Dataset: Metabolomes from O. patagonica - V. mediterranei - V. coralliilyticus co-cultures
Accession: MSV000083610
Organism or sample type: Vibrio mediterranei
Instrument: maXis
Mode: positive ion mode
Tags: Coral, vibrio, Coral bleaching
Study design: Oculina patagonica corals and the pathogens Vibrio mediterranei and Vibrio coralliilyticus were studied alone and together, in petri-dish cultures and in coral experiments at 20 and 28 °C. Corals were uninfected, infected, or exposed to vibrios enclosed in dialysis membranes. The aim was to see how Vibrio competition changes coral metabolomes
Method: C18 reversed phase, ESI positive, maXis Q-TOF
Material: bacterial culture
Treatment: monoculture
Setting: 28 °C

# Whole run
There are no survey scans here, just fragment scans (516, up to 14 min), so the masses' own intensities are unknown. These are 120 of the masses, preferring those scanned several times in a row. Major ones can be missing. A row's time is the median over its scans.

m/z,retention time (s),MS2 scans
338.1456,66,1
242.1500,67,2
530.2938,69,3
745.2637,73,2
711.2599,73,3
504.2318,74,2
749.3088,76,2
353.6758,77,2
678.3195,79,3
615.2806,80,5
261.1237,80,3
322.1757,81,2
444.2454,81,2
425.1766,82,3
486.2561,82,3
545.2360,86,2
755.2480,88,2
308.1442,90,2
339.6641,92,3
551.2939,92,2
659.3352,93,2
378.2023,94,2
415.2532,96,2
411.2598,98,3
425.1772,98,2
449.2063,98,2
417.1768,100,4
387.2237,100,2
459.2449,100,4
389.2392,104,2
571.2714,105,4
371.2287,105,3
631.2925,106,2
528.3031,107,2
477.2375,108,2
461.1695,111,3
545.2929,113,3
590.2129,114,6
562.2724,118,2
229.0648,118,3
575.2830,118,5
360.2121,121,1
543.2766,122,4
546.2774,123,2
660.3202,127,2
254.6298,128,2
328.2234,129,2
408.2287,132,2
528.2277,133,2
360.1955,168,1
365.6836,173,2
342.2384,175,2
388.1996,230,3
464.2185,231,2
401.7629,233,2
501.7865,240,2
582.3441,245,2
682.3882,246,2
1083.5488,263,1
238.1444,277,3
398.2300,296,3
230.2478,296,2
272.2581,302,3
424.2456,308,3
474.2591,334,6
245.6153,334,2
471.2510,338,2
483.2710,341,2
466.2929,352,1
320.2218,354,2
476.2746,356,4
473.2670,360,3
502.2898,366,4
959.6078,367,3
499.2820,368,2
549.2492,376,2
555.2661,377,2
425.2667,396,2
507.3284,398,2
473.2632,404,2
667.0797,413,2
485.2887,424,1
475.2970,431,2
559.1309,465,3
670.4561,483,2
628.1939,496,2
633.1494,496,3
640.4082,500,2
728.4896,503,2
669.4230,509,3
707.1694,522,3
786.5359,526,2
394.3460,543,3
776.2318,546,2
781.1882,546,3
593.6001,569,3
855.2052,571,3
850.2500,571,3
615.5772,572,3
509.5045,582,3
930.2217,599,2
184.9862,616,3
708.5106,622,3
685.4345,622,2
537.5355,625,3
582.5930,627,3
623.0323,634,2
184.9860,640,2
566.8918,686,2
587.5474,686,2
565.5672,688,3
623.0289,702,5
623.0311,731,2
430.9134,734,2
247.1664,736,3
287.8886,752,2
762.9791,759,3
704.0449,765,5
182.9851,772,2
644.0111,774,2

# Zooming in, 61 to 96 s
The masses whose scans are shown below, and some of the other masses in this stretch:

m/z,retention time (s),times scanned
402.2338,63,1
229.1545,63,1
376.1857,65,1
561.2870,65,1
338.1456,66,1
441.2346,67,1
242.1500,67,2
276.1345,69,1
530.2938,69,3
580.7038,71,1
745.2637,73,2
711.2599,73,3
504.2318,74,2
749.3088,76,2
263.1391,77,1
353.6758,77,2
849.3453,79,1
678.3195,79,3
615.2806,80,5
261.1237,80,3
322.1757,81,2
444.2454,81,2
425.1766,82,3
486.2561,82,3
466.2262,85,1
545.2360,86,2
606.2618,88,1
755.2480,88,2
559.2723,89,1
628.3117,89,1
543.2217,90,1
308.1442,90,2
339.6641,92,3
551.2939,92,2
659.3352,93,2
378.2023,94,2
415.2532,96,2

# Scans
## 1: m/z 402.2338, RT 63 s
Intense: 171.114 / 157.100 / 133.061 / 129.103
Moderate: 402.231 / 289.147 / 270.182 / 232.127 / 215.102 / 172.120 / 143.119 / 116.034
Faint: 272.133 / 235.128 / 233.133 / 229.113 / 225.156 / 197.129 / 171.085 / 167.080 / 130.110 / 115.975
Ion C17H32N5O6+, likely [M+H]+ of C17H31N5O6; structure open.
Annotated peaks:
- 116.034 = C4H6NO3+
- 129.103 = C6H13N2O+
- 133.061 = C4H9N2O3+
- 143.119 = C7H15N2O+
- 171.114 = C8H15N2O2+
- 197.129 = C10H17N2O2+
- 225.156 = C7H21N4O4+
- 229.113 = C5H17N4O6+
- 270.182 = C13H24N3O3+
- 402.231 = precursor

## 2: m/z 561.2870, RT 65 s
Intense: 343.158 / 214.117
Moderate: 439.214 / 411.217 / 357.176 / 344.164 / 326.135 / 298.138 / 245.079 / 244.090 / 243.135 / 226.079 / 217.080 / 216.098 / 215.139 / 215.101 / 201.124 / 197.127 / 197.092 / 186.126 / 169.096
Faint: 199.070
Ion C23H41N6O10+, likely [M+H]+ of C23H40N6O10; structure open. Class: Carboxylic acids and derivatives.
Chance of each structure for C23H40N6O10 [M+H]+:
- CCC(C)C(NC(=O)C(CCC(=O)O)NC(=O)C(CC(N)=O)NC(=O)C(N)C(C)C)C(=O)NC(CO)C(=O)O (in silico) 0.15
- something else 0.85
Annotated peaks:
- 197.092 = C9H13N2O3+
- 201.124 = C9H17N2O3+
- 215.139 = C10H19N2O3+
- 216.098 = C8H14N3O4+
- 326.135 = C14H20N3O6+
- 439.214 = C15H31N6O9+

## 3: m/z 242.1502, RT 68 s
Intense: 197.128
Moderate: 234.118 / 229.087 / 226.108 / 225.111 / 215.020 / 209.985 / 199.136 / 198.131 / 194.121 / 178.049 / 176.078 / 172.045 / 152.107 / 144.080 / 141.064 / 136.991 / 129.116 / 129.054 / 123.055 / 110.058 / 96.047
Ion formula probably C11H20N3O3+. A better scan would help confirm this. Much of the strong signal is not assigned to this ion.

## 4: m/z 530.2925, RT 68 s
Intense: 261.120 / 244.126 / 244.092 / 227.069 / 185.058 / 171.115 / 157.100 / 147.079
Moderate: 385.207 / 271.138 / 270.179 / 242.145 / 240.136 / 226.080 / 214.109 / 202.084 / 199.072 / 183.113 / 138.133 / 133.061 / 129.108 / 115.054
Ion C22H40N7O8+, likely [M+H]+ of C22H39N7O8; structure open. A better scan would help confirm this.
Annotated peaks:
- 115.054 = C9H7+
- 133.061 = C4H9N2O3+
- 157.100 = C12H13+
- 183.113 = C9H15N2O2+
- 185.058 = C8H5N6+
- 227.069 = C10H7N6O+
- 242.145 = C6H20N5O5+
- 244.126 = C5H18N5O6+
- 261.120 = C9H17N4O5+
- 270.179 = C8H24N5O5+

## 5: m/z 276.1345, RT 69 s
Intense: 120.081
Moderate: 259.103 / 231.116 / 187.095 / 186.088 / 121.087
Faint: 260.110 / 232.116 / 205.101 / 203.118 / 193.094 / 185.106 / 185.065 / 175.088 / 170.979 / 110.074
Tentatively Cyclo(S-Phe-S-Gln), NC(=O)CCC1NC(=O)C(Cc2ccccc2)NC1=O or a related isomer (C14H17N3O3, [M+H]+). Class: Carboxylic acids and derivatives.
Annotated peaks:
- 120.081 = C8H10N+
- 121.087 = C5H13O3+
- 186.088 = C7H12N3O3+ (loss of C7H6)
- 203.118 = C12H15N2O+ (loss of C2H3NO2)

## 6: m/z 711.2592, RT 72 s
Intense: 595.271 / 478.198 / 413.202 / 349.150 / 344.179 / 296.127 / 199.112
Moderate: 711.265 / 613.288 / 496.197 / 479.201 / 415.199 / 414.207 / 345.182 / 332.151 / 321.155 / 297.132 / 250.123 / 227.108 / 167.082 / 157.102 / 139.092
Tentative formulas, best first: C32H43N2O16+ 0.10. Mass differences fit H3PO4 to 613.288. By mass alone: 157.102 C12H13+.

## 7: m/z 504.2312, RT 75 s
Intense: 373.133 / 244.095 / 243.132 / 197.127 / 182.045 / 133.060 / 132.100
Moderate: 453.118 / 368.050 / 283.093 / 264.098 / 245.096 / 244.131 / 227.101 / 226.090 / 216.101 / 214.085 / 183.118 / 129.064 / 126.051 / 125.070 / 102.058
Ion formula probably C20H34N5O10+. The call may need more than this one scan.
Annotated peaks:
- 125.070 = C6H9N2O+
- 133.060 = C4H9N2O3+
- 183.118 = C14H15+
- 243.132 = C6H19N4O6+
- 264.098 = C12H14N3O4+
- 283.093 = C12H15N2O6+
- 373.133 = C14H21N4O8+

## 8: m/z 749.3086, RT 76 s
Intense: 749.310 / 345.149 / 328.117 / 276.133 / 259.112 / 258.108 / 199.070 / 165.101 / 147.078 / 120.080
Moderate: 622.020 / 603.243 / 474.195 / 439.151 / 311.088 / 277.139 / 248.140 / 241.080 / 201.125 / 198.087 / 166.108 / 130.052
Ion formula probably C32H45N8O13+.
Chance of each structure for C32H44N8O13 [M+H]+:
- C=C(NC(=O)C(CCC(N)=O)NC(=O)C(N)Cc1ccccc1)C(=O)NC(CCC(=O)O)C(=O)NC(CCC(=O)O)C(=O)NC(CCC(N)=O)C(=O)O (in silico) 0.12
- something else 0.88
Annotated peaks:
- 120.080 = C8H10N+
- 198.087 = C8H12N3O3+
- 201.125 = C9H17N2O3+
- 248.140 = C13H18N3O2+
- 749.310 = precursor

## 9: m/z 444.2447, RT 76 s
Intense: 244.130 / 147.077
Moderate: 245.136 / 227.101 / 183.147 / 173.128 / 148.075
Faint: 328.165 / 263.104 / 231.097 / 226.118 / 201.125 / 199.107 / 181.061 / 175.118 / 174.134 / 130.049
Ion C19H34N5O7+, likely [M+H]+ of C19H33N5O7; structure open.
Chance of each structure for C19H33N5O7 [M+H]+:
- CCC(C)C(NC(=O)C(N)CO)C(=O)N1CCCC1C(=O)NC(CCC(N)=O)C(=O)O (in silico) 0.13
- CC(C)CC(NC(=O)C(N)CO)C(=O)N1CCCC1C(=O)NC(CCC(N)=O)C(=O)O (in silico) 0.06
- something else 0.81
Annotated peaks:
- 130.049 = C5H8NO3+
- 147.077 = C5H11N2O3+
- 148.075 = C9H10NO+
- 173.128 = C8H17N2O2+
- 174.134 = C6H16N5O+
- 175.118 = C6H15N4O2+
- 181.061 = C8H9N2O3+
- 201.125 = C9H17N2O3+
- 226.118 = C10H16N3O3+
- 231.097 = C9H15N2O5+
- 244.130 = C10H18N3O4+

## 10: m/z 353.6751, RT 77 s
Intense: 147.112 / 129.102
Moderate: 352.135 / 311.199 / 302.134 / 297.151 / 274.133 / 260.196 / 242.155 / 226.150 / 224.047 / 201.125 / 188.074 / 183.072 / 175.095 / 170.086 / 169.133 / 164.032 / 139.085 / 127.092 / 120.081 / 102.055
By mass alone: 147.112 C6H15N2O2+, 120.081 C8H10N+, 102.055 C4H8NO2+. Often a marker: 120.081 (phenylalanine immonium); isomers are possible.

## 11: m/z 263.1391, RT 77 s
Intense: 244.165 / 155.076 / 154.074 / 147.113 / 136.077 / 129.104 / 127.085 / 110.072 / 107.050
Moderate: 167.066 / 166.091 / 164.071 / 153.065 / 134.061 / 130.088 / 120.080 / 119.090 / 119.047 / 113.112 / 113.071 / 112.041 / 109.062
By mass alone: 113.071 C5H9N2O+, 112.041 C5H6NO2+, 107.050 C7H7O+.

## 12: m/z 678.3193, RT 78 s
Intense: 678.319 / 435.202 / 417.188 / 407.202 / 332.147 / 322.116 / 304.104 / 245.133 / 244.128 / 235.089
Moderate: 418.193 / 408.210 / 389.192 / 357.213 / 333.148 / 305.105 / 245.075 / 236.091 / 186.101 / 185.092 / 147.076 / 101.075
Ion formula probably C29H44N9O10+.
Annotated peaks:
- 147.076 = C5H11N2O3+
- 185.092 = C8H13N2O3+
- 678.319 = precursor

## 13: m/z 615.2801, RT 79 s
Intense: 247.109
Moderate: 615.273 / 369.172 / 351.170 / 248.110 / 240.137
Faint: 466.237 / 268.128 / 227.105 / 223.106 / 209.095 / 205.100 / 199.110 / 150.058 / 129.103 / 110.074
Ion C26H43N6O9S+, likely [M+H]+ of C26H42N6O9S; structure open. Class: Polypeptides.
Chance of each structure for C26H42N6O9S [M+H]+:
- CSCCC(NC(=O)C1CCCN1C(=O)C(CCC(=O)O)NC(=O)C(CCCCN)NC(=O)C1CCC(=O)N1)C(=O)O (in silico) 0.21
- something else 0.79
Annotated peaks:
- 129.103 = C6H13N2O+
- 150.058 = C5H12NO2S+

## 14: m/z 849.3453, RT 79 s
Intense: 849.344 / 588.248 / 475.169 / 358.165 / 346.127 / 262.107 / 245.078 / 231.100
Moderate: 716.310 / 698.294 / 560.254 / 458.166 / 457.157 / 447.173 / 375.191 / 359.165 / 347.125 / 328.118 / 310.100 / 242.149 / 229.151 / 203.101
Ion formula probably C33H53N8O18+.

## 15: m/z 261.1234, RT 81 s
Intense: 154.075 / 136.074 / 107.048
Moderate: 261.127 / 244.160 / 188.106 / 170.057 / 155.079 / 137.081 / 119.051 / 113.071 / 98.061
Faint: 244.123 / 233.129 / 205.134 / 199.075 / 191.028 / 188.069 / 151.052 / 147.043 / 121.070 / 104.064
[M+H]+ of C14H16N2O3; probably cyclo(tyrosyl-prolyl), O=C1NC(Cc2ccc(O)cc2)C(=O)N2CCCC12 or a near isomer. Class: Carboxylic acids and derivatives. A better scan would help confirm this.
Annotated peaks:
- 98.061 = C5H8NO+
- 107.048 = C7H7O+
- 113.071 = C5H9N2O+
- 119.051 = C8H7O+
- 147.043 = C9H7O2+
- 188.106 = C12H14NO+ (loss of C2H3NO2)
- 199.075 = C13H11O2+ (loss of CH6N2O)
- 205.134 = C12H17N2O+ (loss of C2O2)
- 233.129 = C13H17N2O2+ (loss of CO)

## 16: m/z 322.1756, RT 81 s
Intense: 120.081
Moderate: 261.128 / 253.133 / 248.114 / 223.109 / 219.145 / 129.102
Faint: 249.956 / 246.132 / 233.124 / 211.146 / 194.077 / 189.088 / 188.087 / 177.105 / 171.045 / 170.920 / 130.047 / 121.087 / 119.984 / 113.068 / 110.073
Ion C16H24N3O4+, likely [M+H]+ of C16H23N3O4; structure open.
Chance of each structure for C16H23N3O4 [M+H]+:
- Phe-Val-Gly, CC(C)C(NC(=O)C(N)Cc1ccccc1)C(=O)NCC(=O)O 0.10
- Val-Phe-Gly, CC(C)C(N)C(=O)NC(Cc1ccccc1)C(=O)NCC(=O)O 0.06
- Phe-Gly-Val, CC(C)C(NC(=O)CNC(=O)C(N)Cc1ccccc1)C(=O)O 0.04
- something else 0.80
Annotated peaks:
- 120.081 = C8H10N+
- 129.102 = C6H13N2O+
- 171.045 = C11H7O2+
- 189.088 = C7H13N2O4+
- 211.146 = C11H19N2O2+
- 223.109 = C11H15N2O3+ (loss of C5H9NO)

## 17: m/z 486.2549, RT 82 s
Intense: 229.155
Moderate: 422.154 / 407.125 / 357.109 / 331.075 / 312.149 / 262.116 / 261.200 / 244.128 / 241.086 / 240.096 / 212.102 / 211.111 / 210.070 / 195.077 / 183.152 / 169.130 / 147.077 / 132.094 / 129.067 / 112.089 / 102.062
Ion C21H36N5O8+, likely [M+H]+ of C21H35N5O8; structure open. A better scan would help confirm this.
Annotated peaks:
- 129.067 = C5H9N2O2+
- 147.077 = C5H11N2O3+
- 195.077 = C9H11N2O3+
- 211.111 = C15H15O+
- 212.102 = C9H14N3O3+
- 229.155 = C11H21N2O3+
- 241.086 = C15H13O3+
- 244.128 = C10H18N3O4+
- 312.149 = C9H22N5O7+

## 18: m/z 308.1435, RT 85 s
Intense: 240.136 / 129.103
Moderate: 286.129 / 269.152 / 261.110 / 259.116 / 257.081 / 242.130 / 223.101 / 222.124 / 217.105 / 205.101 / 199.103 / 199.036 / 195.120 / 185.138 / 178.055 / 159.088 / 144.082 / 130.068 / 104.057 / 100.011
By mass alone: 144.082 C10H10N+, 129.103 C6H13N2O+.

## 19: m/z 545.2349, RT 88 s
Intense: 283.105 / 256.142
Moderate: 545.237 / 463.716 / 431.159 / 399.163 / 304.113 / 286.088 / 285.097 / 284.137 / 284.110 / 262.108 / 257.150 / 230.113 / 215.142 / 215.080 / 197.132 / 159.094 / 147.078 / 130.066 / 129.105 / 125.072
Ion formula probably C25H33N6O8+.
Annotated peaks:
- 125.072 = C6H9N2O+
- 130.066 = C9H8N+
- 147.078 = C5H11N2O3+
- 197.132 = C15H17+
- 230.113 = C9H16N3O4+
- 283.105 = C11H15N4O5+
- 286.088 = C19H12NO2+
- 399.163 = C15H23N6O7+
- 431.159 = C20H23N4O7+
- 545.237 = precursor

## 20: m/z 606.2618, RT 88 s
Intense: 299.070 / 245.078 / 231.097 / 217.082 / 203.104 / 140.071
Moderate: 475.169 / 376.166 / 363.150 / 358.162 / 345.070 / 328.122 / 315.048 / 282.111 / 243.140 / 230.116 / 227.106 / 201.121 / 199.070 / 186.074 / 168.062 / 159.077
Ion C24H40N5O13+, likely [M+H]+ of C24H39N5O13; structure open. A better scan would help confirm this.
Annotated peaks:
- 140.071 = C7H10NO2+
- 159.077 = C6H11N2O3+
- 168.062 = C3H10N3O5+
- 203.104 = C8H15N2O4+
- 217.082 = C8H13N2O5+
- 227.106 = C15H15O2+
- 231.097 = C9H15N2O5+
- 245.078 = C9H13N2O6+
- 345.070 = C11H13N4O9+
- 358.162 = C15H24N3O7+
- 376.166 = C10H26N5O10+

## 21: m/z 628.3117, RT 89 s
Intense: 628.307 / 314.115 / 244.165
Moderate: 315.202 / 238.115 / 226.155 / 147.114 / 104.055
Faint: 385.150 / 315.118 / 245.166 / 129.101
Ion C27H46N7O8S+, likely [M+H]+ of C27H45N7O8S; structure open. Class: Polypeptides.
Chance of each structure for C27H45N7O8S [M+H]+:
- CSCCC(NC(=O)C(C)NC(=O)C1CCC(=O)N1)C(=O)NC(C)C(=O)N1CCCC1C(=O)NC(CCCCN)C(=O)O (in silico) 0.20
- something else 0.80
Annotated peaks:
- 129.101 = C6H13N2O+
- 147.114 = C6H15N2O2+
- 226.155 = C11H20N3O2+
- 238.115 = C6H16N5O5+
- 244.165 = C11H22N3O3+
- 385.150 = C11H25N6O7S+
- 628.307 = precursor

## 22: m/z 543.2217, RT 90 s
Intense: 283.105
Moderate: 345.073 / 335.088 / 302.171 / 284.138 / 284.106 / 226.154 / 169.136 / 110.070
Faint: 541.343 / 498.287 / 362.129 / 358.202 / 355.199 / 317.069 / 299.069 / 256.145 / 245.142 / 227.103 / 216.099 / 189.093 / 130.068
Ion formula probably C28H32N4NaO6+. Another ion of the same compound would help confirm this.
Annotated peaks:
- 189.093 = C12H13O2+
- 256.145 = C15H18N3O+
- 317.069 = C17H9N4O3+
- 345.073 = C19H14NaO5+
- 362.129 = C22H17N3NaO+

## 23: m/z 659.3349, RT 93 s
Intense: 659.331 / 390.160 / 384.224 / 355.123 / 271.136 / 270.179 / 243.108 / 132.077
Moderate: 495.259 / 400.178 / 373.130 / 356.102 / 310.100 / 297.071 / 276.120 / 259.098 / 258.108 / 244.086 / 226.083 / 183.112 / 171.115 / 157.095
Ion formula probably C27H47N8O11+. A better scan would help confirm this.
Chance of each structure for C27H46N8O11 [M+H]+:
- CCC(C)C(N)C(=O)NCC(=O)NC(C(=O)NC(CC(N)=O)C(=O)NC(CCC(N)=O)C(=O)NC(CCC(=O)O)C(=O)O)C(C)C (in silico) 0.10
- something else 0.90
Annotated peaks:
- 132.077 = C4H10N3O2+
- 244.086 = C16H10N3+
- 271.136 = C6H19N6O6+
- 373.130 = C9H21N6O10+
- 659.331 = precursor

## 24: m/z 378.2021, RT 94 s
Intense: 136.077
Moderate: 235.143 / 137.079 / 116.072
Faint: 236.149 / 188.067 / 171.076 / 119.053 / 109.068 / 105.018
Ion formula C19H28N3O5+; adduct and structure open. Much of the strong signal is not assigned to this ion.

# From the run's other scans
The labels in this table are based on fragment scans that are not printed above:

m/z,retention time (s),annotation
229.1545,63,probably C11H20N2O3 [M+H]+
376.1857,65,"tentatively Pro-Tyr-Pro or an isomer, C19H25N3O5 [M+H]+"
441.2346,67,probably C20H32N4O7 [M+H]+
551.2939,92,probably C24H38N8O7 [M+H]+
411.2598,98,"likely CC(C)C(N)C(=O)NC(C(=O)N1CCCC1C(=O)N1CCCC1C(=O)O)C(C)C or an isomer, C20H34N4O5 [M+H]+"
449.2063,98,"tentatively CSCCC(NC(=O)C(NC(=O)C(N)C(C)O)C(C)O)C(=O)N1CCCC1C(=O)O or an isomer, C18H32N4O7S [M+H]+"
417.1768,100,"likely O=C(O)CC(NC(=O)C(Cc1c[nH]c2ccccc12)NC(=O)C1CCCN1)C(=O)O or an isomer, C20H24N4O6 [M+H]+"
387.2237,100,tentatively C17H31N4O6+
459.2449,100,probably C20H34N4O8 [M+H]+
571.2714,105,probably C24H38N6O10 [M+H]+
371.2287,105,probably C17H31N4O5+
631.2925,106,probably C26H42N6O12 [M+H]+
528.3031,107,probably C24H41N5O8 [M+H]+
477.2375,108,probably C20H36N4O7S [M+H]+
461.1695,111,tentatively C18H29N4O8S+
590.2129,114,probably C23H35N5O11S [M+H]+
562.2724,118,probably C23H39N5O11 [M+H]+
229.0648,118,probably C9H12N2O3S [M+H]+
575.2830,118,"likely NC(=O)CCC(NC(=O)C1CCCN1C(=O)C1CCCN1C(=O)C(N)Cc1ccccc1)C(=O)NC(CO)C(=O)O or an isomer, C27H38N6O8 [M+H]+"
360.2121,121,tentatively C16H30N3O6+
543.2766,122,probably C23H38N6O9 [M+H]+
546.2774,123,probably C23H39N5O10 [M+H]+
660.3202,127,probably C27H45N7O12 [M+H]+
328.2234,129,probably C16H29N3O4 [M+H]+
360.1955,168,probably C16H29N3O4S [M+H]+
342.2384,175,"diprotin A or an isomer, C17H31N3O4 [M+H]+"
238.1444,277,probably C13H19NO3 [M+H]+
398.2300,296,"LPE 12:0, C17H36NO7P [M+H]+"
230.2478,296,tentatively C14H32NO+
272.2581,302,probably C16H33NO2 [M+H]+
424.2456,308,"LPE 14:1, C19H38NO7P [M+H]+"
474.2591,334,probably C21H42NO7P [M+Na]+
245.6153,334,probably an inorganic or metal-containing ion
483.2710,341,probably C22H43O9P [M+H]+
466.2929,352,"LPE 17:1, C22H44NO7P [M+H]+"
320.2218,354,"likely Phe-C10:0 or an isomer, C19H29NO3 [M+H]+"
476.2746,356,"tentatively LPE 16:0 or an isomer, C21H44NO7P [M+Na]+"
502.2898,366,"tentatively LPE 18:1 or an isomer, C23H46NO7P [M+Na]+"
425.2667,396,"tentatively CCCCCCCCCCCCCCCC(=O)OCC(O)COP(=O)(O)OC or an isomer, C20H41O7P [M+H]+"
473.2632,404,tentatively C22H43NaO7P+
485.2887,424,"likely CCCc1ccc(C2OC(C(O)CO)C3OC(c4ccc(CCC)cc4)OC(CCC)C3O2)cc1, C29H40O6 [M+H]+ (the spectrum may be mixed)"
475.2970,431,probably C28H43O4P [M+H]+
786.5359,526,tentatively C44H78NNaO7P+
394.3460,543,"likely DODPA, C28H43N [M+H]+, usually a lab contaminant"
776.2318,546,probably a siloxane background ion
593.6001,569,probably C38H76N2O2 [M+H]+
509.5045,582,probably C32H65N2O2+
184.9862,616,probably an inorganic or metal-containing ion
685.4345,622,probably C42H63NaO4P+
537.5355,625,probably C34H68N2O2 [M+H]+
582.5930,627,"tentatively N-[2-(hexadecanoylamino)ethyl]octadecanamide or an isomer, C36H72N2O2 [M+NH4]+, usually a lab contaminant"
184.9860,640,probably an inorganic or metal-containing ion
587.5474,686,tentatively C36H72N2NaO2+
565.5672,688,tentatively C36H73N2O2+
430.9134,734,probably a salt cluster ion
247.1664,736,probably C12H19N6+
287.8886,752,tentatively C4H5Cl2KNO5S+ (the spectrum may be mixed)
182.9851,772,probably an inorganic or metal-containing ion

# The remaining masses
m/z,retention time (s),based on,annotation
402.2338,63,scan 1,probably C17H31N5O6 [M+H]+
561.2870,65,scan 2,probably C23H40N6O10 [M+H]+
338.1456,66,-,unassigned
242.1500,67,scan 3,tentatively C11H20N3O3+ (the spectrum may be mixed)
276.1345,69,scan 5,"tentatively Cyclo(S-Phe-S-Gln) or an isomer, C14H17N3O3 [M+H]+"
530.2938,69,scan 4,probably C22H39N7O8 [M+H]+
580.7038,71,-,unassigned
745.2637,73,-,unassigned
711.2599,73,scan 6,unassigned
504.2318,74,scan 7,tentatively C20H34N5O10+
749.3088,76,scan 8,tentatively C32H45N8O13+
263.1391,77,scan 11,unassigned
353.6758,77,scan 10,unassigned
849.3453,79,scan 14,tentatively C33H53N8O18+
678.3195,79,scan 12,tentatively C29H44N9O10+
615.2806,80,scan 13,probably C26H42N6O9S [M+H]+
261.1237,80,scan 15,"likely cyclo(tyrosyl-prolyl) or an isomer, C14H16N2O3 [M+H]+"
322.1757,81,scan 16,probably C16H23N3O4 [M+H]+
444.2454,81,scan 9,probably C19H33N5O7 [M+H]+
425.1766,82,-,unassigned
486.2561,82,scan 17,probably C21H35N5O8 [M+H]+
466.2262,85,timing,probably [M+Na]+ of the molecule that gives 444.2454 (C19H33N5O7)
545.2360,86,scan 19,tentatively C25H33N6O8+
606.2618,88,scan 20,probably C24H39N5O13 [M+H]+
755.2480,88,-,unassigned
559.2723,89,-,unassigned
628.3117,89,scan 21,probably C27H45N7O8S [M+H]+
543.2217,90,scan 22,tentatively C28H32N4NaO6+
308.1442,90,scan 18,unassigned
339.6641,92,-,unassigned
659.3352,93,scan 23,tentatively C27H47N8O11+
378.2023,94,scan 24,probably C19H28N3O5+ (the spectrum may be mixed)
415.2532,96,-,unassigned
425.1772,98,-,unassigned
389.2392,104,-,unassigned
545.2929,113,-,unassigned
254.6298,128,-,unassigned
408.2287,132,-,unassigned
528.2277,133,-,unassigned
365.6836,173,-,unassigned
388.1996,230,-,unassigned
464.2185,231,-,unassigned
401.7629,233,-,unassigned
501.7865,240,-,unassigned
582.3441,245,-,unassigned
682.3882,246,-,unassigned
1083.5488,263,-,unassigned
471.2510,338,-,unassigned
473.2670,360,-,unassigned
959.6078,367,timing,probably [2M+H]+ of the molecule that gives 502.2898 (tentatively LPE 18:1 or an isomer)
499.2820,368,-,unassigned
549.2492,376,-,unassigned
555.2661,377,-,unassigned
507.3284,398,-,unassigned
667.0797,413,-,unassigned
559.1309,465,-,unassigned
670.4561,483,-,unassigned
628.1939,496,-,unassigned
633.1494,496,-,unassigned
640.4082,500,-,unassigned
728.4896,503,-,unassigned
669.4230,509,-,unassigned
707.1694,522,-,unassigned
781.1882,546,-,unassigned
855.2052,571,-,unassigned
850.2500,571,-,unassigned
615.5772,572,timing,probably [M+Na]+ of the molecule that gives 593.6001 (C38H76N2O2)
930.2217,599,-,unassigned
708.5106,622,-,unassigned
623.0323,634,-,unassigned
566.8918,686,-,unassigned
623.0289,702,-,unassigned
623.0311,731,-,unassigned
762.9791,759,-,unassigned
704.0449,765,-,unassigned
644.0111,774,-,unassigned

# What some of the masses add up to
- At 81 s, 2 masses probably come from one molecule, C19H33N5O7: 444.2454 [M+H]+ and 466.2262 [M+Na]+.
- At 366 s, 2 masses probably come from one molecule, tentatively LPE 18:1 or an isomer (C23H46NO7P): 502.2898 [M+Na]+ and 959.6078 [2M+H]+.
- At 569 s, 2 masses probably come from one molecule, C38H76N2O2: 593.6001 [M+H]+ and 615.5772 [M+Na]+.